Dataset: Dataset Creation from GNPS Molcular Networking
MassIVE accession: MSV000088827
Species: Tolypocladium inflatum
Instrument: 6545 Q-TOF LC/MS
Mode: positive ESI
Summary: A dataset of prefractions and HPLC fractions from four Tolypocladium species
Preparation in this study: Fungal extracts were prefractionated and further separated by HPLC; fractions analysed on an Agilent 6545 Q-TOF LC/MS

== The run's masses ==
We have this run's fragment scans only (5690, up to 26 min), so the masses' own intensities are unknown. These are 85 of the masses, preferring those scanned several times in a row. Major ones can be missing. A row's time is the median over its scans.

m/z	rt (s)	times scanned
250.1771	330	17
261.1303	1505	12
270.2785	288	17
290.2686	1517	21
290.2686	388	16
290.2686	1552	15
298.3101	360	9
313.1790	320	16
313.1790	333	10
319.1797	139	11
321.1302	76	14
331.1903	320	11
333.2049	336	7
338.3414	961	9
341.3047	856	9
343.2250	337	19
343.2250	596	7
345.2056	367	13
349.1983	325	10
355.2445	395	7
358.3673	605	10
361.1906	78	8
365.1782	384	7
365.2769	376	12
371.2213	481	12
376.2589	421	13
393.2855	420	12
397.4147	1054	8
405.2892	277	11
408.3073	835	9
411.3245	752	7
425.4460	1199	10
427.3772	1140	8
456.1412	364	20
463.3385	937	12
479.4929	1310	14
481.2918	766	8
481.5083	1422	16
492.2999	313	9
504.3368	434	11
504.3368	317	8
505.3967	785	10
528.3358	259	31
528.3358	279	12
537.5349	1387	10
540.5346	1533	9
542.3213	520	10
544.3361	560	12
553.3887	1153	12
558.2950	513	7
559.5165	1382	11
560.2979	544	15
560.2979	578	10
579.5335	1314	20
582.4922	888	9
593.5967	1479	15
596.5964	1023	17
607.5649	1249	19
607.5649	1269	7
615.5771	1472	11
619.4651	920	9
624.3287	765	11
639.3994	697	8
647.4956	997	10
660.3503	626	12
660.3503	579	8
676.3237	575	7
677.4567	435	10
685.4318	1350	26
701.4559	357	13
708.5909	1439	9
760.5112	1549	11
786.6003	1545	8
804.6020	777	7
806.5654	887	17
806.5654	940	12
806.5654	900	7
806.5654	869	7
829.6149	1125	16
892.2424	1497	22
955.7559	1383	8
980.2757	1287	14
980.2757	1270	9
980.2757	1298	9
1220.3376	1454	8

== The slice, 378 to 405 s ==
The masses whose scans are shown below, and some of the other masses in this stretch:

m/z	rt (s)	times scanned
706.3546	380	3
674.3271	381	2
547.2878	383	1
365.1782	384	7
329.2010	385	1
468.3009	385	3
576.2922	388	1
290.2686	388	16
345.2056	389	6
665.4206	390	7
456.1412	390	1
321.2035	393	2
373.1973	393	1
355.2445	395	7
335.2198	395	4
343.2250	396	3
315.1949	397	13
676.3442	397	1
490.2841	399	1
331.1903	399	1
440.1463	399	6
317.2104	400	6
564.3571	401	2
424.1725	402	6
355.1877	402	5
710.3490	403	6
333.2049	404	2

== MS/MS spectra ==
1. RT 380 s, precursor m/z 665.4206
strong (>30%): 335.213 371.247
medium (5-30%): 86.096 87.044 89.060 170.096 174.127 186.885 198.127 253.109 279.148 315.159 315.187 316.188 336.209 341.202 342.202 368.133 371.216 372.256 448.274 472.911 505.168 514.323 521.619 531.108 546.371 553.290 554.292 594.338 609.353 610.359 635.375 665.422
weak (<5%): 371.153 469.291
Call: By mass alone: 89.060 C4H9O2+, 87.044 C4H7O2+, 86.096 C5H12N+. No formula scored well. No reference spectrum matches.

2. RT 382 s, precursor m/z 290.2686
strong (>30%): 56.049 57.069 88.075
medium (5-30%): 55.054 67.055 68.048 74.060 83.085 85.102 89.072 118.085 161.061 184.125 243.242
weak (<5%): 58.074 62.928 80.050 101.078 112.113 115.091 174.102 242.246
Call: Composition C16H36NO3+; not identified further.
Peak formulas, by exact mass:
88.075 C4H10NO+
83.085 C6H11+
80.050 C5H6N+
74.060 C3H8NO+
67.055 C5H7+
57.069 C4H9+
56.049 C3H6N+
55.054 C4H7+

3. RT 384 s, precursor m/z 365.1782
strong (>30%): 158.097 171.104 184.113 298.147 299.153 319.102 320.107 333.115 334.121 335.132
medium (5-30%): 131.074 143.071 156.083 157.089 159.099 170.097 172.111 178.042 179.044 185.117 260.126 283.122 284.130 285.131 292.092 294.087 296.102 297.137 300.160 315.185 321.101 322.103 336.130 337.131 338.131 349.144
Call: Mass differences fit C6H12O6 to 185.117. By mass alone: 170.097 C12H12N+, 158.097 C11H12N+. No formula scored well. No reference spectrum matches.

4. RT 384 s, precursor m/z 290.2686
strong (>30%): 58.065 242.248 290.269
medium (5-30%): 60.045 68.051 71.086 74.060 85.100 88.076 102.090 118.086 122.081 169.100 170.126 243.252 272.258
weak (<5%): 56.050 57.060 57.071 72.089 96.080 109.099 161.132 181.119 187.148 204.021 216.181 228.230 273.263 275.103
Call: [M+H]+ of C16H35NO3; a weak lead is N,N-bis(2-hydroxyethyl)dodecan-1-amine oxide, CCCCCCCCCCCC[N+]([O-])(CCO)CCO or something close to it. Likely class: Organonitrogen compounds.
Peak formulas, by exact mass:
290.269 C16H36NO3+ (precursor)
272.258 C16H34NO2+
242.248 C15H32NO+
122.081 C4H12NO3+
118.086 C5H12NO2+
88.076 C4H10NO+
85.100 C6H13+
74.060 C3H8NO+
71.086 C5H11+
60.045 C2H6NO+
58.065 C3H8N+
57.071 C4H9+
56.050 C3H6N+
Possible structures for C16H35NO3 [M+H]+ (probability):
N,N-bis(2-hydroxyethyl)dodecan-1-amine oxide, CCCCCCCCCCCC[N+]([O-])(CCO)CCO 0.40
something else 0.60

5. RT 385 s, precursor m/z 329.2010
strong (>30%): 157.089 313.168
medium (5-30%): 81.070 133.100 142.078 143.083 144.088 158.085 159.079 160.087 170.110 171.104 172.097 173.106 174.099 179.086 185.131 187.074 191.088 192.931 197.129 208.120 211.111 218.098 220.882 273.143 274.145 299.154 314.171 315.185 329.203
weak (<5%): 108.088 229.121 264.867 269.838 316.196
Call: Best ion formula, uncertain: C23H25N2+.
Peak formulas, by exact mass:
329.203 C23H25N2+ (precursor)
299.154 C21H19N2+
179.086 C14H11+
171.104 C12H13N+•
158.085 C10H10N2+•
157.089 C11H11N+•
81.070 C6H9+

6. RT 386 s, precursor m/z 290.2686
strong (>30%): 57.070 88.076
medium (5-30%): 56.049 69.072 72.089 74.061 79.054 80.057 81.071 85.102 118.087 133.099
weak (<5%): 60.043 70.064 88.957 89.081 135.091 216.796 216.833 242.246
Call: Composition C16H36NO3+; not identified further.
Peak formulas, by exact mass:
118.087 C5H12NO2+
88.076 C4H10NO+
85.102 C6H13+
79.054 C6H7+
74.061 C3H8NO+
57.070 C4H9+
56.049 C3H6N+

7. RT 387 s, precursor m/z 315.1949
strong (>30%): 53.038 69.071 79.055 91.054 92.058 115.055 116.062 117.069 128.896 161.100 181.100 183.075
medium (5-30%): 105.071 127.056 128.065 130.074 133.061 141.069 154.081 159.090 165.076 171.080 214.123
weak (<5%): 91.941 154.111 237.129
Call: Composition C20H27O3+; not identified further.
Peak formulas, by exact mass:
171.080 C12H11O+
117.069 C9H9+
116.062 C9H8+•
115.055 C9H7+
105.071 C8H9+
91.054 C7H7+
79.055 C6H7+
69.071 C5H9+
53.038 C4H5+

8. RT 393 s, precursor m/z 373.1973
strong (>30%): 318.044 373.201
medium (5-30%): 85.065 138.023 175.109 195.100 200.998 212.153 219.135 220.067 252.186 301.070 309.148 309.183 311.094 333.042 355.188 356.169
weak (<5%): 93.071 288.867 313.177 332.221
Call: C20H30NaO5+; most likely C20H30O5 as [M+Na]+. No structure assigned.

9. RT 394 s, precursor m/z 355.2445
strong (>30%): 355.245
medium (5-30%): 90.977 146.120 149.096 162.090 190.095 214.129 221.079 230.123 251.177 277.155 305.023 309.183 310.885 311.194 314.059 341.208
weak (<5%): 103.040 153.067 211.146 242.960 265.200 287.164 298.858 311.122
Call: By mass alone: 149.096 C10H13O+, 103.040 C4H7O3+. No formula scored well. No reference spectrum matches.

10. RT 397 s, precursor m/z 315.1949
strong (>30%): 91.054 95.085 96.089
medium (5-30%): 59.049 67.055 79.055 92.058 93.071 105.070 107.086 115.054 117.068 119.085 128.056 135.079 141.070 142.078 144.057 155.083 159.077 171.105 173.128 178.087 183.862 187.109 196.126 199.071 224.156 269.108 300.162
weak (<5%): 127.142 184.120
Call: Composition C20H27O3+; not identified further.
Peak formulas, by exact mass:
224.156 C17H20+•
144.057 C10H8O+•
141.070 C11H9+
115.054 C9H7+
107.086 C8H11+
105.070 C8H9+
95.085 C7H11+
93.071 C7H9+
91.054 C7H7+
79.055 C6H7+
67.055 C5H7+
59.049 C3H7O+

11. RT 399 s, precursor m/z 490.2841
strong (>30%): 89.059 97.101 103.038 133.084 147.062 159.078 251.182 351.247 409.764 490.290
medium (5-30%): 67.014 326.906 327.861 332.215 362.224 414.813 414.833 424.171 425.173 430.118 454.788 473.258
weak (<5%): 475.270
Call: By mass alone: 97.101 C7H13+, 89.059 C4H9O2+. No formula scored well. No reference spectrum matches.

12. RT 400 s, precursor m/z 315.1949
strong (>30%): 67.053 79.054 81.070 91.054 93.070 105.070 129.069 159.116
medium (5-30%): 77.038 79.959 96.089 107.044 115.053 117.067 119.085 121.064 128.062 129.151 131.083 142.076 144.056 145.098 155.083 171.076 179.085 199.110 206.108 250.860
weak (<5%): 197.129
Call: Composition C20H27O3+; not identified further.
Peak formulas, by exact mass:
129.069 C10H9+
128.062 C10H8+•
105.070 C8H9+
93.070 C7H9+
91.054 C7H7+
81.070 C6H9+
79.054 C6H7+
77.038 C6H5+
67.053 C5H7+

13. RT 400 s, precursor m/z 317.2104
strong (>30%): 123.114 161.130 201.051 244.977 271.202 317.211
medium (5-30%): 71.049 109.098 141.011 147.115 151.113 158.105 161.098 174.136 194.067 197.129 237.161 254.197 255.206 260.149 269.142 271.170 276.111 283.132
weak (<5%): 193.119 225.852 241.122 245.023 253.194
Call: Best ion formula, uncertain: C20H29O3+. Much of the strong signal is not assigned to this ion.

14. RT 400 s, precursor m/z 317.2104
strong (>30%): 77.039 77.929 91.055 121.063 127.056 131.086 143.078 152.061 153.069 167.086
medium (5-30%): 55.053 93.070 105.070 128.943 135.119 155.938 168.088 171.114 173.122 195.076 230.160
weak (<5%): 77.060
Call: Composition C20H29O3+; not identified further.

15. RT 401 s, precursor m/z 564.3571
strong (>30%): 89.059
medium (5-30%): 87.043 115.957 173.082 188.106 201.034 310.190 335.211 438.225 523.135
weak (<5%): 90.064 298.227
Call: [M+NH4]+ of C24H50O13, probably dodecaethylene glycol, OCCOCCOCCOCCOCCOCCOCCOCCOCCOCCOCCOCCO.
Peak formulas, by exact mass:
173.082 C8H13O4+
89.059 C4H9O2+ (piece *CCOCCO)
87.043 C4H7O2+
Possible structures for C24H50O13 [M+NH4]+ (probability):
dodecaethylene glycol, OCCOCCOCCOCCOCCOCCOCCOCCOCCOCCOCCOCCO 0.83
something else 0.17

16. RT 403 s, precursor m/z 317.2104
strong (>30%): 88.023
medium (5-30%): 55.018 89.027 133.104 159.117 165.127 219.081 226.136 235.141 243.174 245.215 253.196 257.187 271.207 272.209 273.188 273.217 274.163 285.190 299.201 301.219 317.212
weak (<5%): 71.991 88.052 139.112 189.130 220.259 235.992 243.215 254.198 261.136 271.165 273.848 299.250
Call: C20H29O3+; most likely C20H28O3 as [M+H]+. No structure assigned. Much of the strong signal is not assigned to this ion.

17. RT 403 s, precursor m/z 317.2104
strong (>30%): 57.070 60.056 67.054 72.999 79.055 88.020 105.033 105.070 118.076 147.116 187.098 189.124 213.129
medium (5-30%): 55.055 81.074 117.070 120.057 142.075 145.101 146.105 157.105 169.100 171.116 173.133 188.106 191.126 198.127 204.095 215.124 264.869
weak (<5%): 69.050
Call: Composition C20H29O3+; not identified further.

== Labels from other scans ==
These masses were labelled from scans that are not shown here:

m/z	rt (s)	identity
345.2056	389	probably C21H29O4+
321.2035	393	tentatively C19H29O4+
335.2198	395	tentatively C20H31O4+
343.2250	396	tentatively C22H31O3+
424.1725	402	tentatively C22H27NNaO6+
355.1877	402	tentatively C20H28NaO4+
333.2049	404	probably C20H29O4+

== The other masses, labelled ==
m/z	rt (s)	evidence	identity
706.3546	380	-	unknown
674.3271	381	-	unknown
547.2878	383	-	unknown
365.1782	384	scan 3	unknown
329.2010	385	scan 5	tentatively C23H25N2+
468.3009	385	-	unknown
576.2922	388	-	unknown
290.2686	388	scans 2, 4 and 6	tentatively N,N-bis(2-hydroxyethyl)dodecan-1-amine oxide or an isomer, C16H35NO3 [M+H]+, usually a lab contaminant
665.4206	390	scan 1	unknown
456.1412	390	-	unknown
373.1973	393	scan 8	probably C20H30O5 [M+Na]+
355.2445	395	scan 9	unknown
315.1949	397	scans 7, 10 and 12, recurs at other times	C20H27O3+ (perhaps background, or a peak's tail)
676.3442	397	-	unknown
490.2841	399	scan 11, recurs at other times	unknown (perhaps background, or a peak's tail)
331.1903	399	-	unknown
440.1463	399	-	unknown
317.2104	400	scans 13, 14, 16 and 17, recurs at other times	probably C20H28O3 [M+H]+ (the spectrum may be mixed) (perhaps background, or a peak's tail)
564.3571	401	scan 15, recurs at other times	likely dodecaethylene glycol, C24H50O13 [M+NH4]+, usually a lab contaminant (perhaps background, or a peak's tail)
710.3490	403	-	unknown